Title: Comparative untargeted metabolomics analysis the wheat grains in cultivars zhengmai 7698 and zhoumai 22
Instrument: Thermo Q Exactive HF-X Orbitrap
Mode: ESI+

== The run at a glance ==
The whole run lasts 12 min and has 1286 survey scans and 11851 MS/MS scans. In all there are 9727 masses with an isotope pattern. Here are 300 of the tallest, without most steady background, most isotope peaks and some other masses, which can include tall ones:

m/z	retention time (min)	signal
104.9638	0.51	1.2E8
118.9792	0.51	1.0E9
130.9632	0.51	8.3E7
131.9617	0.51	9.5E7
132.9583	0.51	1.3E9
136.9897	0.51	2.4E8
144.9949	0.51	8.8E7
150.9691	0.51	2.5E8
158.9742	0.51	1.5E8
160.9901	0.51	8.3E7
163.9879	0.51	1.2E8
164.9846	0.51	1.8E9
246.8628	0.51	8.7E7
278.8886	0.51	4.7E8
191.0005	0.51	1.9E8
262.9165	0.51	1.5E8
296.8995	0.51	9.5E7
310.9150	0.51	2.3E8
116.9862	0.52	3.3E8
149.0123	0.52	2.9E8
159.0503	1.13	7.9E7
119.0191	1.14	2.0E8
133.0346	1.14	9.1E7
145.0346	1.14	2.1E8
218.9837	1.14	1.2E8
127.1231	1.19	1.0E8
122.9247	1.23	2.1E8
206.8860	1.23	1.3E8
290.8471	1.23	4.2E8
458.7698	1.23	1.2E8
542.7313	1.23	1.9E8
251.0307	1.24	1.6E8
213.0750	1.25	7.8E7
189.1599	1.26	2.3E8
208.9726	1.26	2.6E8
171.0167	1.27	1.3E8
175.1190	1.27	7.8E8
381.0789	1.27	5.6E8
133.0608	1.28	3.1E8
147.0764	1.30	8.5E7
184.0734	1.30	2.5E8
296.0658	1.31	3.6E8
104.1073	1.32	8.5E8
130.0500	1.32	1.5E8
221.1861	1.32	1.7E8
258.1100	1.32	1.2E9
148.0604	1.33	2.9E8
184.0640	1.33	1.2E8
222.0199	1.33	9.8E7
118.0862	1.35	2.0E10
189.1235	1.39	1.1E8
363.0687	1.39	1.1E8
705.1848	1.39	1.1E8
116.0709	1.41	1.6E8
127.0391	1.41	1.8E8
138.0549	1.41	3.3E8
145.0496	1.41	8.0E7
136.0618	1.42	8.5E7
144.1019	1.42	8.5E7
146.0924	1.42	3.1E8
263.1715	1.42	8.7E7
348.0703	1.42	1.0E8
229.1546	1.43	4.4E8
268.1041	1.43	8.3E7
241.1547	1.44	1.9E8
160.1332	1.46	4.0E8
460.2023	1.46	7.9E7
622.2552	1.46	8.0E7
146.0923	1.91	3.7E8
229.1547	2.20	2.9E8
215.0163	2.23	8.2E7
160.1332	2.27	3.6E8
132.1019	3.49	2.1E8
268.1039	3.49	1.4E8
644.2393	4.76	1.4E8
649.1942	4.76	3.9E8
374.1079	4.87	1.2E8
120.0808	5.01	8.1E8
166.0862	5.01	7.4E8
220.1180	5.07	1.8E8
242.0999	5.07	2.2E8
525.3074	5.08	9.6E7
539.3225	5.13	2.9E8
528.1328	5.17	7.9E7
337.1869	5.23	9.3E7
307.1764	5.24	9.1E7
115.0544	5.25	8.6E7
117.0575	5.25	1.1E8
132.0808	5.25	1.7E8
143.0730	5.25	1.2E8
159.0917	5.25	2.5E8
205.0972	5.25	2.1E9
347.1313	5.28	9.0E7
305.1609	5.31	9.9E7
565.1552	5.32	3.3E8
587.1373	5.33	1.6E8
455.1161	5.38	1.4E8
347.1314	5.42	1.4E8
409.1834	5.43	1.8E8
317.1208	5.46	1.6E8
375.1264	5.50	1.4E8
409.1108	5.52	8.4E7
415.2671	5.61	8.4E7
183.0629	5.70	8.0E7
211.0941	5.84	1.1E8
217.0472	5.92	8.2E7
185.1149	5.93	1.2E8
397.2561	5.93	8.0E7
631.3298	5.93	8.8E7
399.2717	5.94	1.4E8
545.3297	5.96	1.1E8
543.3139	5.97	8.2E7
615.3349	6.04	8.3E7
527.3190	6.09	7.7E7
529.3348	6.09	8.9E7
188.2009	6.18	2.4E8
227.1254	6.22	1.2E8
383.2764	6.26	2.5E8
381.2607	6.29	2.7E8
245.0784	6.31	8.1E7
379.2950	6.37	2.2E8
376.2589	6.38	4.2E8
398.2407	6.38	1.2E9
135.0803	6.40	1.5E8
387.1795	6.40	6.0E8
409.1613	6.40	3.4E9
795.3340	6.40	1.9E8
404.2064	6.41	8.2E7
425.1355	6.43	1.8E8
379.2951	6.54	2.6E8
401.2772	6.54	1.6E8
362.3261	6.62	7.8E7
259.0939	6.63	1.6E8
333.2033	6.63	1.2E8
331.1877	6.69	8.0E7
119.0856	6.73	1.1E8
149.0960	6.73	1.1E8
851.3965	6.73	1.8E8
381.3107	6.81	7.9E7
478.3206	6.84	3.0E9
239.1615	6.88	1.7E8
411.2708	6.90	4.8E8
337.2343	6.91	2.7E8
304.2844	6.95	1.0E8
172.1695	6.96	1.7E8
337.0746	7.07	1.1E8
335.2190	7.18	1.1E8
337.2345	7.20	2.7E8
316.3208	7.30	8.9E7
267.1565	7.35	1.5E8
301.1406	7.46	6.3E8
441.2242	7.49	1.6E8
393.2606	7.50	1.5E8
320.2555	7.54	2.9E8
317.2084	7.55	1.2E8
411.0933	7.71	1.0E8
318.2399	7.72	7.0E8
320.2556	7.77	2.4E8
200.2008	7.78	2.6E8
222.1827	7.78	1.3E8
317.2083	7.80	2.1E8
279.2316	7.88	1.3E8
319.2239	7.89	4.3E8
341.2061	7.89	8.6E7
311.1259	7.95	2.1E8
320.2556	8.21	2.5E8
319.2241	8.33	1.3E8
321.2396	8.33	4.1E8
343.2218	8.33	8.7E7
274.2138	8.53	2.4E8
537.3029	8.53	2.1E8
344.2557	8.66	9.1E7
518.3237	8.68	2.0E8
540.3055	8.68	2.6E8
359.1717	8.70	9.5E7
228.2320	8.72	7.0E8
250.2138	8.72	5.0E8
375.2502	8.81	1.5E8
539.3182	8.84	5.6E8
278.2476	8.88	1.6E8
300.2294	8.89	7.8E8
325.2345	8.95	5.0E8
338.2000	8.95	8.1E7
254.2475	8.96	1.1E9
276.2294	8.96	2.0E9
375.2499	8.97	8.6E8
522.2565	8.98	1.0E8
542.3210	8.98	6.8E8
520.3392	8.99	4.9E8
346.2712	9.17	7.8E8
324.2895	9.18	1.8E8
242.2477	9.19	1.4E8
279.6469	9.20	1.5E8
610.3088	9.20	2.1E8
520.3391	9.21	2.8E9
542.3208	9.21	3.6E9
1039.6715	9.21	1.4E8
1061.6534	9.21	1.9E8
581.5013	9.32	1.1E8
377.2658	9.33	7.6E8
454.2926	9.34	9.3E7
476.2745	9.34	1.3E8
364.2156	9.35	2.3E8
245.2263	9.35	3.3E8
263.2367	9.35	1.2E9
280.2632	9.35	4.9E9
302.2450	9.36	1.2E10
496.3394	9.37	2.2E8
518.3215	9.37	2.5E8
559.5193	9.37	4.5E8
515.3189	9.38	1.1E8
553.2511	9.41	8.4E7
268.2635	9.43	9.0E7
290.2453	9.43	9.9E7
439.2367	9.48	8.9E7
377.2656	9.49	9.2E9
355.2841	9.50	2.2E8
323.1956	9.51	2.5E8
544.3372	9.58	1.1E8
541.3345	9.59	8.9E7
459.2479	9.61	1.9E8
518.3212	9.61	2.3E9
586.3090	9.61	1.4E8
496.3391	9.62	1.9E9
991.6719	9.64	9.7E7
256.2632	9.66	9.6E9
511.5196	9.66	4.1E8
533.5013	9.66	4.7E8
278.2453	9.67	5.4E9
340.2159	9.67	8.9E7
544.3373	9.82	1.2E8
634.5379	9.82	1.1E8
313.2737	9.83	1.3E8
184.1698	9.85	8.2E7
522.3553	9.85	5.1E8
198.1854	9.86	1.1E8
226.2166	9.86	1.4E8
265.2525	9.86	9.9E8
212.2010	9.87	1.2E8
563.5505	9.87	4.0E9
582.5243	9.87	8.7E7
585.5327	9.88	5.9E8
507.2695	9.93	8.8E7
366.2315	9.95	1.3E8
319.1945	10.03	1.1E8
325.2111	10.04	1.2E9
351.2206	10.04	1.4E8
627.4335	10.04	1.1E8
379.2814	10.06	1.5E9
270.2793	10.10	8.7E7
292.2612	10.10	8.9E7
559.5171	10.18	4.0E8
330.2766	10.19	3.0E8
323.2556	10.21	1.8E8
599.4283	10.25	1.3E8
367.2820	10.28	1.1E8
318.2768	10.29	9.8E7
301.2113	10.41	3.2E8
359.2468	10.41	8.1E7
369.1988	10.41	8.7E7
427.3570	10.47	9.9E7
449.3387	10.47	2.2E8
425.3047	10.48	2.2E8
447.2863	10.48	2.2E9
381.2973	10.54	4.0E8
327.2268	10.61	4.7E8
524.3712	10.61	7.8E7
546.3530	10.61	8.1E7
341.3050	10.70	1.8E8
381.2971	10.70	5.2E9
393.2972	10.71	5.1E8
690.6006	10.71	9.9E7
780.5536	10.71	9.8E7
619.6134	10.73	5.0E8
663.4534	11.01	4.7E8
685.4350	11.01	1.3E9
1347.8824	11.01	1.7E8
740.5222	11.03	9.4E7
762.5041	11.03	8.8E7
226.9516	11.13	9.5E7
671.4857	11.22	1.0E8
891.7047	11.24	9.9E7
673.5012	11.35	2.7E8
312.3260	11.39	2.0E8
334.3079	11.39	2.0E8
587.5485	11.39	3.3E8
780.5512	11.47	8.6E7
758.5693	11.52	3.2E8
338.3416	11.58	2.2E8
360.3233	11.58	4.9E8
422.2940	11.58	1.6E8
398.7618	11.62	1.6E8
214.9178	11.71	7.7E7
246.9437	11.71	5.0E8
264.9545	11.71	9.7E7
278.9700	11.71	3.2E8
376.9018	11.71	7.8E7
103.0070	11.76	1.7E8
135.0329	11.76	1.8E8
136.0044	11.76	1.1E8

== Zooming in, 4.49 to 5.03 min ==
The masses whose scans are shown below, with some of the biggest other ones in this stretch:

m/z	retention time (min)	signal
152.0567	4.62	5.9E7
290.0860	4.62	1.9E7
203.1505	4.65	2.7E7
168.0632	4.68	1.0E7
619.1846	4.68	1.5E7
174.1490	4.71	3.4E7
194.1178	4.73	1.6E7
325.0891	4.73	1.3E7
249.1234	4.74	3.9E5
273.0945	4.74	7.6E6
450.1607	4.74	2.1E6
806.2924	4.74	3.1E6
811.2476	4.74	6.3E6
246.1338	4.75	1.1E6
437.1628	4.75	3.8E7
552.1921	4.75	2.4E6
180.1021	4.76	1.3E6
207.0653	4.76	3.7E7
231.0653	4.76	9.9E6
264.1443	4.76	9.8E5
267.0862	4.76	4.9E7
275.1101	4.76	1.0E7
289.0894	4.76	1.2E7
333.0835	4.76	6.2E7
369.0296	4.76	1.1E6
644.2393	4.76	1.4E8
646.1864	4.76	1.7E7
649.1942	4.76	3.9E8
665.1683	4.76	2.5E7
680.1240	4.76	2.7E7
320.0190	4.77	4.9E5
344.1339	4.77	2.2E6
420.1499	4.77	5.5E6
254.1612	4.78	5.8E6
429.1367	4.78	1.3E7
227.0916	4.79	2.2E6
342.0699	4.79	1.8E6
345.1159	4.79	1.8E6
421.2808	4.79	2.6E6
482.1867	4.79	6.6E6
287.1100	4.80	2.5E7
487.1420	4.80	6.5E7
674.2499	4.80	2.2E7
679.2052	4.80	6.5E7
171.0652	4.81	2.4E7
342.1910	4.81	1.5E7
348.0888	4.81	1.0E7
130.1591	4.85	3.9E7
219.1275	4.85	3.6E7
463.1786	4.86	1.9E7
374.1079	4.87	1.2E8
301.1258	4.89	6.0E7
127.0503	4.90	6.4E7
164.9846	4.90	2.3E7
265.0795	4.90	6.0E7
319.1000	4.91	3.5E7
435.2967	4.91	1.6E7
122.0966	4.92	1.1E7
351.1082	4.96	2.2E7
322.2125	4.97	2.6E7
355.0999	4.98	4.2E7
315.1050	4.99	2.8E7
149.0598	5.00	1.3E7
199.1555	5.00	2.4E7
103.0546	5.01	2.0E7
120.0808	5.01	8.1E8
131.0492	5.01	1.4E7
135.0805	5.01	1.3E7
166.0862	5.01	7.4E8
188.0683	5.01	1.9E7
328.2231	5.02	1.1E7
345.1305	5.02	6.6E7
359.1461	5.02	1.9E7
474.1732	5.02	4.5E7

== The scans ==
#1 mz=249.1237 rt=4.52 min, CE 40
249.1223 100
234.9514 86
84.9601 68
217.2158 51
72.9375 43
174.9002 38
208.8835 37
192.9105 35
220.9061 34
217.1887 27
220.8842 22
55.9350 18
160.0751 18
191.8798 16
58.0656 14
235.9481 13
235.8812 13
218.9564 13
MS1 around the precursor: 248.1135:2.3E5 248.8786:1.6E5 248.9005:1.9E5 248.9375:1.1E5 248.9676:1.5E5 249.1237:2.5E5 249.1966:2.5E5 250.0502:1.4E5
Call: Likely inorganic or metal-containing ion. The spectrum may be mixed.

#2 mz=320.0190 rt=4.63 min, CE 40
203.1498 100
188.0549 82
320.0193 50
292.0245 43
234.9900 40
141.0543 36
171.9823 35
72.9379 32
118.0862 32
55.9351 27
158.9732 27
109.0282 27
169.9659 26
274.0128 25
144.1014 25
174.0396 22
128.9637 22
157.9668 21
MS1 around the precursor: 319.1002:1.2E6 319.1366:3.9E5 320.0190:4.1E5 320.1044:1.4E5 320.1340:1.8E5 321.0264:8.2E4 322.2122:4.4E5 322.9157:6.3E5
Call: Losses from the precursor: CO to 292.0245, C6H10O5 to 157.9668. Fragments with one fitting formula: 118.0862 C5H12NO2+. No formula scored well. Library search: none.

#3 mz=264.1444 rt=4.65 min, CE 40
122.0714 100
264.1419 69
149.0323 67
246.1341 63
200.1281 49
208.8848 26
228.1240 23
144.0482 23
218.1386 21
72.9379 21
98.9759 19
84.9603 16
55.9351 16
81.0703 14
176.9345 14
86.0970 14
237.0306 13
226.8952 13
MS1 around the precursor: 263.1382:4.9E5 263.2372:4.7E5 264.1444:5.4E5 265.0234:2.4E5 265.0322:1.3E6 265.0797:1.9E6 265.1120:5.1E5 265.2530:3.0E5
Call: Losses from the precursor: H2O to 246.1341, 2 H2O to 228.1240, CH2O2 to 218.1386, CH2O2 + H2O to 200.1281. Fragments with one fitting formula: 122.0714 C6H8N3+, 86.0970 C5H12N+, 81.0703 C6H9+. No formula scored well. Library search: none.

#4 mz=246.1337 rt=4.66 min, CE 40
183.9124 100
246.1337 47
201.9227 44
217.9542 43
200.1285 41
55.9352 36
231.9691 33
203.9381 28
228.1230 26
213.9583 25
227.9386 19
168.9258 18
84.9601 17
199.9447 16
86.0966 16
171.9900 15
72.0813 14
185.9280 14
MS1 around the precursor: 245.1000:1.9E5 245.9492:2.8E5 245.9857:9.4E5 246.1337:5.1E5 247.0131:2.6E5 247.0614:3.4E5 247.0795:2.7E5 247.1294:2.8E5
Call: Ion formula probably C11H20NO5+. Another ion of the same compound would help confirm this. Much of the strong signal is not assigned to this ion. The spectrum may be mixed.

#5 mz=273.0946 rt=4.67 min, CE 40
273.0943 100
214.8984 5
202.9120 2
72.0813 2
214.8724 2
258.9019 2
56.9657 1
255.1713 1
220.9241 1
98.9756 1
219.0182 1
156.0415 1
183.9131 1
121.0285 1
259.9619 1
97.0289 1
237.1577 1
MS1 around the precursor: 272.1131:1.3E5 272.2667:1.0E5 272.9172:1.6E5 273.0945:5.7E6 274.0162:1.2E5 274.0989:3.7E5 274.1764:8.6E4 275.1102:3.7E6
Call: Likely inorganic or metal-containing ion. A better scan would help confirm this.

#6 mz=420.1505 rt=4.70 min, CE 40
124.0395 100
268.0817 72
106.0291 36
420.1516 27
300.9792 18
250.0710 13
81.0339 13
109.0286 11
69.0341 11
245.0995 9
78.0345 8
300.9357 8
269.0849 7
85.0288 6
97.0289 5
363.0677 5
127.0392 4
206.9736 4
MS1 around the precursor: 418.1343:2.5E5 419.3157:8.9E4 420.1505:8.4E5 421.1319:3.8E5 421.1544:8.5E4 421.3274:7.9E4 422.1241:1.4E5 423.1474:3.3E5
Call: Ion C17H26NO11+, likely [M+H]+ of C17H25NO11; structure open. Class: Fatty Acyls.
Peak assignments:
420.1516 = precursor
268.0817 = C12H14NO6+
127.0392 = C6H7O3+
124.0395 = C6H6NO2+
109.0286 = C6H5O2+
106.0291 = C6H4NO+
97.0289 = C5H5O2+
85.0288 = C4H5O2+
81.0339 = C5H5O+
78.0345 = C5H4N+
69.0341 = C4H5O+
Structure candidates for C17H25NO11 [M+H]+, most likely first:
O=C(OCC1OC(OCC(O)C(O)C(O)CO)C(O)C(O)C1O)c1cccnc1 (in silico) 16%
O=C(OCC1OC(OC(C(O)CO)C(O)CO)C(O)C(O)C1O)c1cccnc1 (in silico) 3%
O=C(OCC1OC(OC(CO)C(O)C(O)CO)C(O)C(O)C1O)c1cccnc1 (in silico) 3%
other 78%

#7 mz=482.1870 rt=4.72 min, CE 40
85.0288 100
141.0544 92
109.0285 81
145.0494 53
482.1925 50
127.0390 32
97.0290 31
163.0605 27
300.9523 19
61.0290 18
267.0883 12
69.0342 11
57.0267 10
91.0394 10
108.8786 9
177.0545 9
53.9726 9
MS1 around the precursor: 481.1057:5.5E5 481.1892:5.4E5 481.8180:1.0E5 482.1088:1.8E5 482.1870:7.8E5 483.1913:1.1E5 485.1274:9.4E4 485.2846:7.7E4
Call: Ion C19H32NO13+, likely [M+NH4]+ of C19H28O13; structure open.
Peak assignments:
482.1925 = precursor
177.0545 = C10H9O3+
163.0605 = C6H11O5+
145.0494 = C6H9O4+
141.0544 = C7H9O3+
127.0390 = C6H7O3+
109.0285 = C6H5O2+
97.0290 = C5H5O2+
91.0394 = C3H7O3+
85.0288 = C4H5O2+
69.0342 = C4H5O+
61.0290 = C2H5O2+

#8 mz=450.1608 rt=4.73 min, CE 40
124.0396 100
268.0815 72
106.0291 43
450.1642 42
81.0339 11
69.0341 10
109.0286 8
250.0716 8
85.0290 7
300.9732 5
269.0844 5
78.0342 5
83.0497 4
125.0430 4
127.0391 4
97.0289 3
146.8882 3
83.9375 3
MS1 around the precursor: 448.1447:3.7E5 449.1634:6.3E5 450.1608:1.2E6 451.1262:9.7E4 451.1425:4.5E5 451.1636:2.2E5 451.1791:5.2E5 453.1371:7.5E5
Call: Ion C18H28NO12+, likely [M+H]+ of C18H27NO12; structure open. Class: Fatty Acyls.
Peak assignments:
450.1642 = precursor
268.0815 = C12H14NO6+
124.0396 = C6H6NO2+
109.0286 = C6H5O2+
106.0291 = C6H4NO+
85.0290 = C4H5O2+
81.0339 = C5H5O+
78.0342 = C5H4N+
69.0341 = C4H5O+
Structure candidates for C18H27NO12 [M+H]+, most likely first:
O=C(OCC1OC(OCC(O)C(O)C(O)C(O)CO)C(O)C(O)C1O)c1cccnc1 (in silico) 10%
O=C(OCC1OC(OC(C(O)CO)C(O)C(O)CO)C(O)C(O)C1O)c1cccnc1 (in silico) 8%
other 82%

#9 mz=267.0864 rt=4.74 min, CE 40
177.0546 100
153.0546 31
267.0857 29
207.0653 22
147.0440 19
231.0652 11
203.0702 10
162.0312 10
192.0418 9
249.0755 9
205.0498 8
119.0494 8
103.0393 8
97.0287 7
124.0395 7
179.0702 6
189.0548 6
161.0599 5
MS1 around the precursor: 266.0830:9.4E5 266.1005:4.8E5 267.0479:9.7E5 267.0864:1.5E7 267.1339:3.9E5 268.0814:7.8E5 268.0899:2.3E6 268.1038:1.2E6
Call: Ion formula C13H15O6+; adduct and structure open.
Peak assignments:
267.0857 = precursor
249.0755 = C13H13O5+ (loss of H2O)
231.0652 = C13H11O4+ (loss of 2 H2O)
207.0653 = C11H11O4+ (loss of C2H4O2)
205.0498 = C11H9O4+ (loss of C2H6O2)
203.0702 = C12H11O3+ (loss of CH2O2 + H2O)
189.0548 = C11H9O3+ (loss of C2H6O3)
179.0702 = C10H11O3+ (loss of C3H4O3)
177.0546 = C10H9O3+ (loss of C3H6O3)
161.0599 = C10H9O2+
153.0546 = C8H9O3+
147.0440 = C9H7O2+
119.0494 = C8H7O+
103.0393 = C4H7O3+
97.0287 = C5H5O2+

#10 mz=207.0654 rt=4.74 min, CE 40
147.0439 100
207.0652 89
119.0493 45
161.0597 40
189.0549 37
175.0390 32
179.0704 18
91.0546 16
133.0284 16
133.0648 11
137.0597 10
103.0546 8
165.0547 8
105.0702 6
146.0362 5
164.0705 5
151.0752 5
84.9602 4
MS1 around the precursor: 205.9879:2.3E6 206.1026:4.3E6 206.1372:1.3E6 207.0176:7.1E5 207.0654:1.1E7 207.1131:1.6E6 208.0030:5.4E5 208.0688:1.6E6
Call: Appears at about the same time as scan 9, whose fragments include this mass, so it may be a piece formed before the scan. Without that clue: Ion formula C11H11O4+; adduct and structure open.
Peak assignments:
207.0652 = precursor
189.0549 = C11H9O3+ (loss of H2O)
179.0704 = C10H11O3+ (loss of CO)
175.0390 = C10H7O3+ (loss of CH4O)
165.0547 = C9H9O3+ (loss of C2H2O)
161.0597 = C10H9O2+ (loss of CH2O2)
151.0752 = C9H11O2+ (loss of C2O2)
147.0439 = C9H7O2+ (loss of C2H4O2)
137.0597 = C8H9O2+ (loss of C3H2O2)
133.0648 = C9H9O+ (loss of C2H2O3)
133.0284 = C8H5O2+ (loss of C3H6O2)
119.0493 = C8H7O+ (loss of C3H4O3)
105.0702 = C8H9+
103.0546 = C8H7+
91.0546 = C7H7+

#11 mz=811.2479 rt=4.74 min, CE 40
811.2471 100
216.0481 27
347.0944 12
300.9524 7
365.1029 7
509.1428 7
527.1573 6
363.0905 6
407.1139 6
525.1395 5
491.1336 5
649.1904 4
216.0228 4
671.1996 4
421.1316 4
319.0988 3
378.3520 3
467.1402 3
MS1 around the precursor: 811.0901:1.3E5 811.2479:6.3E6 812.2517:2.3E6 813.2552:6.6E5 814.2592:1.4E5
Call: Ion C31H48NaO23+, likely [M+Na]+ of C31H48O23; structure open. Another ion of the same compound would help confirm this.
Peak assignments:
811.2471 = precursor
671.1996 = C24H40NaO20+
421.1316 = C15H26NaO12+
407.1139 = C23H19O7+
365.1029 = C21H17O6+
363.0905 = C12H20NaO11+
347.0944 = C12H20NaO10+

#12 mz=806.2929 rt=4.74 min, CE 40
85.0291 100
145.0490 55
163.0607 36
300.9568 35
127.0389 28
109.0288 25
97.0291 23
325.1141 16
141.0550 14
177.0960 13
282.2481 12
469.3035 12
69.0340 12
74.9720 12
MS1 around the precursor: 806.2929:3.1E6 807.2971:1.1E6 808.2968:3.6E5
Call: Elutes with scan 11, and the two masses fit one molecule, C31H48O23, as [M+Na]+ there and [M+NH4]+ here. The ion is then C31H52NO23+.
Peak assignments:
469.3035 = C22H45O10+
325.1141 = C12H21O10+
163.0607 = C6H11O5+
145.0490 = C6H9O4+
141.0550 = C7H9O3+
127.0389 = C6H7O3+
109.0288 = C6H5O2+
97.0291 = C5H5O2+
85.0291 = C4H5O2+
69.0340 = C4H5O+

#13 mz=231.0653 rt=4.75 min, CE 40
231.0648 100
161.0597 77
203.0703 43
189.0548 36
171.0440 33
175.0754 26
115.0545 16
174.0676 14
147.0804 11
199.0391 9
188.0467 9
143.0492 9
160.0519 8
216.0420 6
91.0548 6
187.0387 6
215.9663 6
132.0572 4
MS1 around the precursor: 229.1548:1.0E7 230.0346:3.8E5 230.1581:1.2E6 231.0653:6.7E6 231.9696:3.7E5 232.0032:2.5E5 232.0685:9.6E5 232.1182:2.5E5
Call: Elutes with scan 9, whose fragments include this mass, so it may be a piece formed before the scan. Going by this scan only: Ion formula probably C13H11O4+.
Peak assignments:
231.0648 = precursor
203.0703 = C12H11O3+ (loss of CO)
199.0391 = C12H7O3+ (loss of CH4O)
189.0548 = C11H9O3+ (loss of C2H2O)
188.0467 = C11H8O3+•
187.0387 = C11H7O3+ (loss of C2H4O)
175.0754 = C11H11O2+ (loss of C2O2)
174.0676 = C11H10O2+•
171.0440 = C11H7O2+ (loss of C2H4O2)
161.0597 = C10H9O2+ (loss of C3H2O2)
160.0519 = C10H8O2+•
147.0804 = C10H11O+ (loss of C3O3)
143.0492 = C10H7O+ (loss of C3H4O3)
115.0545 = C9H7+
91.0548 = C7H7+

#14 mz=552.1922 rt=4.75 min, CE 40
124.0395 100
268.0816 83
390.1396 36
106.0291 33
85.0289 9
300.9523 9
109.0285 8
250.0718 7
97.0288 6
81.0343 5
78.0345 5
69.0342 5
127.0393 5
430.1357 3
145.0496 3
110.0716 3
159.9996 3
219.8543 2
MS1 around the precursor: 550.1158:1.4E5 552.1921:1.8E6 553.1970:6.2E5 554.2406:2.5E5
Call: Ion formula C22H34NO15+; adduct and structure open.
Peak assignments:
390.1396 = C16H24NO10+
268.0816 = C12H14NO6+
250.0718 = C12H12NO5+
127.0393 = C6H7O3+
124.0395 = C6H6NO2+
109.0285 = C6H5O2+
106.0291 = C6H4NO+
97.0288 = C5H5O2+
85.0289 = C4H5O2+
81.0343 = C5H5O+
78.0345 = C5H4N+
69.0342 = C4H5O+

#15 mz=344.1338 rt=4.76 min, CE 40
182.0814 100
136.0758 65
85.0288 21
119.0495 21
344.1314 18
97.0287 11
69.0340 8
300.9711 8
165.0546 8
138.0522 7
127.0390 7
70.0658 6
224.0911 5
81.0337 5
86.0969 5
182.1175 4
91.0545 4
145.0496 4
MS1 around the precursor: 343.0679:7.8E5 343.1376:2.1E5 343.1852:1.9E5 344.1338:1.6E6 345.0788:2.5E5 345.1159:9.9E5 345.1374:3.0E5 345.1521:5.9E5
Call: Ion formula C15H22NO8+; adduct and structure open. Class: Carboxylic acids and derivatives.
Peak assignments:
344.1314 = precursor
182.1175 = C10H16NO2+
182.0814 = C9H12NO3+
165.0546 = C9H9O3+
136.0758 = C8H10NO+
127.0390 = C6H7O3+
119.0495 = C8H7O+
97.0287 = C5H5O2+
91.0545 = C7H7+
86.0969 = C5H12N+
85.0288 = C4H5O2+
81.0337 = C5H5O+
70.0658 = C4H8N+
69.0340 = C4H5O+

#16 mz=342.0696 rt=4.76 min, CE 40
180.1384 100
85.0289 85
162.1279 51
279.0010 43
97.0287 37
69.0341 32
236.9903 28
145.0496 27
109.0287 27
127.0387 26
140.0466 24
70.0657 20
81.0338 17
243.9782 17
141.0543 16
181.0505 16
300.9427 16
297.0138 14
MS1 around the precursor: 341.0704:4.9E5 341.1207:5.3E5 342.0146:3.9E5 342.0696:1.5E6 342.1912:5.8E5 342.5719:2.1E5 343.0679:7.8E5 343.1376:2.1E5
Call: Fragments with one fitting formula: 109.0287 C6H5O2+, 97.0287 C5H5O2+, 85.0289 C4H5O2+, 81.0338 C5H5O+, 70.0657 C4H8N+, 69.0341 C4H5O+. Often a marker: 70.0657 (proline immonium); isomers are possible. No formula scored well. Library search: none. The spectrum may be mixed.

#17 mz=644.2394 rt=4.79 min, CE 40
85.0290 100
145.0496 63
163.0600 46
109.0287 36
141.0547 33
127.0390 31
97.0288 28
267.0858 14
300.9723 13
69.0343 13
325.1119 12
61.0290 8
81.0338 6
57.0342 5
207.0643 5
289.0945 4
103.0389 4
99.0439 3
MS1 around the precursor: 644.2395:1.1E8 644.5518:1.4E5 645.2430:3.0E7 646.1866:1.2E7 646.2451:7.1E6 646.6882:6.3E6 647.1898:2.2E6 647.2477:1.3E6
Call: Ion C25H42NO18+, likely [M+NH4]+ of C25H38O18; structure open.
Peak assignments:
325.1119 = C22H15NO2+•
163.0600 = C6H11O5+
145.0496 = C6H9O4+
141.0547 = C7H9O3+
127.0390 = C6H7O3+
109.0287 = C6H5O2+
97.0288 = C5H5O2+
85.0290 = C4H5O2+
81.0338 = C5H5O+
69.0343 = C4H5O+
61.0290 = C2H5O2+
57.0342 = C3H5O+
Structure candidates for C25H38O18 [M+NH4]+, most likely first:
COc1cc(O)ccc1OC1OC(COC2OC(COC3OC(CO)C(O)C(O)C3O)C(O)C(O)C2O)C(O)C(O)C1O 7%
COc1cc(OC2OC(COC3OC(COC4OC(CO)C(O)C(O)C4O)C(O)C(O)C3O)C(O)C(O)C2O)ccc1O 7%
COc1ccc(OC2OC(COC3OC(COC4OC(CO)C(O)C(O)C4O)C(O)C(O)C3O)C(O)C(O)C2O)cc1O 6%
other 80%

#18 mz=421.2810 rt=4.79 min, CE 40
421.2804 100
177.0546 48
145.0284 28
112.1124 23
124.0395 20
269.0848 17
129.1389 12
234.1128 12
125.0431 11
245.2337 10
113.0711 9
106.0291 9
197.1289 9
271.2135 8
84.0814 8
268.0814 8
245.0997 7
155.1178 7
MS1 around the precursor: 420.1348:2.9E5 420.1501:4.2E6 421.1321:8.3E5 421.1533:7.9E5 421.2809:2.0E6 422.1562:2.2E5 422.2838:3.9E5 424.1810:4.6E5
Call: Ion C22H37N4O4+, likely [M+H]+ of C22H36N4O4; structure open.
Peak assignments:
421.2804 = precursor
271.2135 = C13H27N4O2+
245.2337 = C12H29N4O+
234.1128 = C13H16NO3+
197.1289 = C10H17N2O2+
177.0546 = C10H9O3+
155.1178 = C8H15N2O+
145.0284 = C9H5O2+
129.1389 = C7H17N2+
124.0395 = C6H6NO2+
113.0711 = C5H9N2O+
112.1124 = C7H14N+
106.0291 = C6H4NO+
84.0814 = C5H10N+
Structure candidates for C22H36N4O4 [M+H]+, most likely first:
COc1cc(C=CC(=O)N(CCCN)CCCCNCCCNC(C)=O)ccc1O (in silico) 6%
COc1cc(C=CC(=O)NCCCNCCCCNCCCNC(C)=O)ccc1O (in silico) 5%
other 89%

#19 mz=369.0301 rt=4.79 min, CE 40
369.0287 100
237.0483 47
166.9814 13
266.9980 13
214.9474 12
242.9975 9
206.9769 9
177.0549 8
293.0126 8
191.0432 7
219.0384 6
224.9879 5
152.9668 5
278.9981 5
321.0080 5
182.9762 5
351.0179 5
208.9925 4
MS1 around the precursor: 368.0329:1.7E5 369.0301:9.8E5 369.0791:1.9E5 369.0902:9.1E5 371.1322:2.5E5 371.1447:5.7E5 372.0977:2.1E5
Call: No formula scored well. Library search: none. The spectrum may be mixed.

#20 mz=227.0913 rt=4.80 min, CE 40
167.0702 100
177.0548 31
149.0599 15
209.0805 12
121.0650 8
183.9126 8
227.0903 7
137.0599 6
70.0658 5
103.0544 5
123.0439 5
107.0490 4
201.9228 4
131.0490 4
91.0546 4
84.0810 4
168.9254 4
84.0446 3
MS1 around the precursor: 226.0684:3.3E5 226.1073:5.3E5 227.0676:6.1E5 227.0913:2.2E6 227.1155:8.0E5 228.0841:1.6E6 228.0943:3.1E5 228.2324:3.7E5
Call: Ion C11H15O5+, likely [M+H]+ of C11H14O5; structure open.
Peak assignments:
227.0903 = precursor
209.0805 = C11H13O4+ (loss of H2O)
177.0548 = C10H9O3+
167.0702 = C9H11O3+ (loss of C2H4O2)
149.0599 = C9H9O2+ (loss of C2H6O3)
137.0599 = C8H9O2+ (loss of C3H6O3)
131.0490 = C9H7O+
123.0439 = C7H7O2+
121.0650 = C8H9O+
107.0490 = C7H7O+
103.0544 = C8H7+

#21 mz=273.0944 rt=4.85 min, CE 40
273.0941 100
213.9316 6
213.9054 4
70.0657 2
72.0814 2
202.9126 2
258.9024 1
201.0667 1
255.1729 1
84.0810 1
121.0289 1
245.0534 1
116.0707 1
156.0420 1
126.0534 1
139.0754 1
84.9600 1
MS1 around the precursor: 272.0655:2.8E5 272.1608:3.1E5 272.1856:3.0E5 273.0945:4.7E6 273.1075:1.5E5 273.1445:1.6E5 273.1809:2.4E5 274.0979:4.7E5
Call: Fragments with one fitting formula: 116.0707 C5H10NO2+, 84.0810 C5H10N+, 72.0814 C4H10N+, 70.0657 C4H8N+. Often a marker: 84.0810 (lysine or pipecolate immonium), 70.0657 (proline immonium); isomers are possible. No formula scored well. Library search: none.

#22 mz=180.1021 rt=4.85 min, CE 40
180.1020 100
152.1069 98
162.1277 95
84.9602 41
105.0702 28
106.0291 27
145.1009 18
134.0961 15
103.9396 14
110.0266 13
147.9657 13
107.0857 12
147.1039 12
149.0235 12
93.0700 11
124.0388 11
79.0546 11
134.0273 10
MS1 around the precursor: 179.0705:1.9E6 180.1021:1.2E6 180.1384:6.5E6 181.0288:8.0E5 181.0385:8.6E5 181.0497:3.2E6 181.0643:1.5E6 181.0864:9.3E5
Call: Tentatively fusaric acid, CCCCc1ccc(C(=O)O)nc1 (C10H13NO2, [M+H]+). The spectrum may be mixed.

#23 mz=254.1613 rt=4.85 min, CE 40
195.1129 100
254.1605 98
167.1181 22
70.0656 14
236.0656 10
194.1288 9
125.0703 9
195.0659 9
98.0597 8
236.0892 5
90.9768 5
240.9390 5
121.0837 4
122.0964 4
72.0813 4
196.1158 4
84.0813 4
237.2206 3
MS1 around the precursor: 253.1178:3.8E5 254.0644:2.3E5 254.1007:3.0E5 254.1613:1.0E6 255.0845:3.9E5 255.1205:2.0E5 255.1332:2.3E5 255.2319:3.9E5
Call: [M+H]+ of C11H19N5O2; a weak lead is Verpacamide A, NC(N)=NCCCC1NC(=O)C2CCCN2C1=O or something close to it. Class: Carboxylic acids and derivatives.
Peak assignments:
254.1605 = precursor
195.1129 = C10H15N2O2+ (loss of CH5N3)
194.1288 = C10H16N3O+ (loss of CH4N2O)
167.1181 = C9H15N2O+ (loss of C2H5N3O)
122.0964 = C8H12N+
98.0597 = C5H8NO+
72.0813 = C4H10N+
70.0656 = C4H8N+

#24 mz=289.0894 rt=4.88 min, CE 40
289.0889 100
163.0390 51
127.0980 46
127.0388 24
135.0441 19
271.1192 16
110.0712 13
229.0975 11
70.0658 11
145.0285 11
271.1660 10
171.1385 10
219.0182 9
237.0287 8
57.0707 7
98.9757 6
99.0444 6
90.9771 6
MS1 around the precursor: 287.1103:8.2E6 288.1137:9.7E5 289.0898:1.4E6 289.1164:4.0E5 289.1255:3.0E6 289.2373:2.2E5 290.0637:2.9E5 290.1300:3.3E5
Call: Fragments with one fitting formula: 127.0980 C5H11N4+, 110.0712 C5H8N3+, 99.0444 C5H7O2+, 70.0658 C4H8N+, 57.0707 C4H9+. Often a marker: 110.0712 (histidine immonium), 70.0658 (proline immonium); isomers are possible. No formula scored well. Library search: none. The spectrum may be mixed.

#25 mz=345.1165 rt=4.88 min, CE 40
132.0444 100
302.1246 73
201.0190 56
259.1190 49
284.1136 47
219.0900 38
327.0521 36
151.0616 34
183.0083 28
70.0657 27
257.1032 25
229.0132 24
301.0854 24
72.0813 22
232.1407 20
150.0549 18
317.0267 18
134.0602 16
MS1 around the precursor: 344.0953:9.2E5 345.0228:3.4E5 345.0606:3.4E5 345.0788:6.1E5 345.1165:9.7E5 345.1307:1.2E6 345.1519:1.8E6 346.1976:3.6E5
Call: Fragments with one fitting formula: 151.0616 C6H7N4O+, 72.0813 C4H10N+, 70.0657 C4H8N+. Often a marker: 70.0657 (proline immonium); isomers are possible. No formula scored well. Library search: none. The spectrum may be mixed.

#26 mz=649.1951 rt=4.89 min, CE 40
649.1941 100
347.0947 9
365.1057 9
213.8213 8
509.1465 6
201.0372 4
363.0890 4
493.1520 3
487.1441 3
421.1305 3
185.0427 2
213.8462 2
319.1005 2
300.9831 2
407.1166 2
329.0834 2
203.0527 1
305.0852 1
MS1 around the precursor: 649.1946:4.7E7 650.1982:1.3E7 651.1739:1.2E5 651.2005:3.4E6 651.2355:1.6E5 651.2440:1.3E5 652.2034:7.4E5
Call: Elutes with scan 17, and the two masses fit one molecule, C25H38O18, as [M+NH4]+ there and [M+Na]+ here. [M+Na]+ of C25H38O18; a weak lead is COc1cc(OC2OC(COC3OC(COC4OC(CO)C(O)C(O)C4O)C(O)C(O)C3O)C(O)C(O)C2O)ccc1O or something close to it.
Peak assignments:
649.1941 = precursor
487.1441 = C19H28NaO13+
407.1166 = C14H24NaO12+
365.1057 = C12H22NaO11+
347.0947 = C12H20NaO10+
319.1005 = C11H20NaO9+
305.0852 = C10H18NaO9+
203.0527 = C6H12NaO6+
201.0372 = C6H10NaO6+
185.0427 = C6H10NaO5+

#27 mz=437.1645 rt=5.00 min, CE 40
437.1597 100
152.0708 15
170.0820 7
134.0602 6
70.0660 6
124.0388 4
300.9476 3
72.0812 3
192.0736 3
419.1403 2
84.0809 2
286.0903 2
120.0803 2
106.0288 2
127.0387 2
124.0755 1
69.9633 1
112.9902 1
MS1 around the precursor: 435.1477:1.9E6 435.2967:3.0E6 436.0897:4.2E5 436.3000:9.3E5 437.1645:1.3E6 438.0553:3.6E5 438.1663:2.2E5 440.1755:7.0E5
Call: Fragments with one fitting formula: 170.0820 C8H12NO3+, 152.0708 C8H10NO2+, 84.0809 C5H10N+, 72.0812 C4H10N+. No formula scored well. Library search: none.

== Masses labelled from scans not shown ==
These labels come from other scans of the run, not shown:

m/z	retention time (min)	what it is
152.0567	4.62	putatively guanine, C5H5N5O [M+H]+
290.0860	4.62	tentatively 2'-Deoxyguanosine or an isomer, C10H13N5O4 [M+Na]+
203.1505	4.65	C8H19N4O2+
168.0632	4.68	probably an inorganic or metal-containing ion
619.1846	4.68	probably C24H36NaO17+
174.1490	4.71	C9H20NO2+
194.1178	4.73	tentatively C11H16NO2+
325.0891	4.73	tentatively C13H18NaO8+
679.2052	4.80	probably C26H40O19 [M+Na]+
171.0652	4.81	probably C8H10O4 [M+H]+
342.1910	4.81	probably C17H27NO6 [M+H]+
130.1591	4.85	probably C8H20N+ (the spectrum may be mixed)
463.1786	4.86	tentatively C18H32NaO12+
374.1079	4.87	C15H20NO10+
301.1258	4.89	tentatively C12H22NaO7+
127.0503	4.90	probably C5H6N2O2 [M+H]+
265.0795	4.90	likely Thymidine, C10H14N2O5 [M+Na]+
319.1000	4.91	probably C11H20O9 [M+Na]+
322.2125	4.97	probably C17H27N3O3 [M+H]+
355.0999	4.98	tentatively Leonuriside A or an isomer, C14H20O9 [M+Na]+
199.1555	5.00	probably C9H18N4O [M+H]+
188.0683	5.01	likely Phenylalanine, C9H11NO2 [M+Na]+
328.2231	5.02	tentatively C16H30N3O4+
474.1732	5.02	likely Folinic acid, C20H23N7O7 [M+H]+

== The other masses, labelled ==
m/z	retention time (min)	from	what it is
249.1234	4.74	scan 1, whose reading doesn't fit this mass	unassigned
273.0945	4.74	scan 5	probably an inorganic or metal-containing ion
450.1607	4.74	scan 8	probably C18H27NO12 [M+H]+
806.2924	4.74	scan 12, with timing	probably [M+NH4]+ of the molecule that gives 811.2476 (C31H48O23)
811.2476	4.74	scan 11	probably C31H48O23 [M+Na]+
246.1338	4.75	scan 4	tentatively C11H20NO5+ (the spectrum may be mixed)
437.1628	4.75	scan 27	unassigned
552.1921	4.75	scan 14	C22H34NO15+
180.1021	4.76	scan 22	tentatively fusaric acid, C10H13NO2 [M+H]+ (the spectrum may be mixed)
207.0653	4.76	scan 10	C11H11O4+
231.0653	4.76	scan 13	tentatively C13H11O4+
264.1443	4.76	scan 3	unassigned
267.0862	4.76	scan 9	C13H15O6+
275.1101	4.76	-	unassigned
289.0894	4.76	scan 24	unassigned
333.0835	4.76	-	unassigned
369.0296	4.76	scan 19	unassigned
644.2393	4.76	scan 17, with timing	probably [M+NH4]+ of the molecule that gives 649.1942 (C25H38O18)
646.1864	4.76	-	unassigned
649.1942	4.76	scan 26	tentatively COc1cc(OC2OC(COC3OC(COC4OC(CO)C(O)C(O)C4O)C(O)C(O)C3O)C(O)C(O)C2O)ccc1O or an isomer, C25H38O18 [M+Na]+
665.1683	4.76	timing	probably [M+K]+ of the molecule that gives 649.1942 (C25H38O18)
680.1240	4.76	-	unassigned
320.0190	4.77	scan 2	unassigned
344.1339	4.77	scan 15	C15H22NO8+
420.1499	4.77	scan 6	probably C17H25NO11 [M+H]+
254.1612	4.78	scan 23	tentatively Verpacamide A or an isomer, C11H19N5O2 [M+H]+
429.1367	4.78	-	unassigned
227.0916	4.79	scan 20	probably C11H14O5 [M+H]+
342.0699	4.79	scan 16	unassigned
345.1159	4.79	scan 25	unassigned
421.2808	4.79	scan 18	probably C22H36N4O4 [M+H]+
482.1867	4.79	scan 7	probably C19H28O13 [M+NH4]+
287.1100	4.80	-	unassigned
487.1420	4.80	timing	probably [M+Na]+ of the molecule that gives 482.1867 (C19H28O13)
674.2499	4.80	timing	probably [M+NH4]+ of the molecule that gives 679.2052 (C26H40O19)
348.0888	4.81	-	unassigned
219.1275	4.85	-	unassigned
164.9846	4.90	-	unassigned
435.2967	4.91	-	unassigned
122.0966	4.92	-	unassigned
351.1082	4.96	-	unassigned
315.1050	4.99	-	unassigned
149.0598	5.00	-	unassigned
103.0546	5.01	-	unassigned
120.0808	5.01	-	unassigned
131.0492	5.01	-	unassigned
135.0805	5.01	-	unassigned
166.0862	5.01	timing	probably [M+H]+ of the molecule that gives 188.0683 (likely Phenylalanine)
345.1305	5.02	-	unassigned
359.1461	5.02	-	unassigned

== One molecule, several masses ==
- At 4.74 min, 2 masses probably come from one molecule, C31H48O23: 811.2476 [M+Na]+ and 806.2924 [M+NH4]+.
- At 4.76 min, 3 masses probably come from one molecule, tentatively COc1cc(OC2OC(COC3OC(COC4OC(CO)C(O)C(O)C4O)C(O)C(O)C3O)C(O)C(O)C2O)ccc1O or an isomer (C25H38O18): 649.1942 [M+Na]+, 644.2393 [M+NH4]+ and 665.1683 [M+K]+.
- At 4.79 min, 2 masses probably come from one molecule, C19H28O13: 482.1867 [M+NH4]+ and 487.1420 [M+Na]+.
- At 4.80 min, 2 masses probably come from one molecule, C26H40O19: 679.2052 [M+Na]+ and 674.2499 [M+NH4]+.
- At 5.01 min, 2 masses probably come from one molecule, likely Phenylalanine (C9H11NO2): 188.0683 [M+Na]+ and 166.0862 [M+H]+.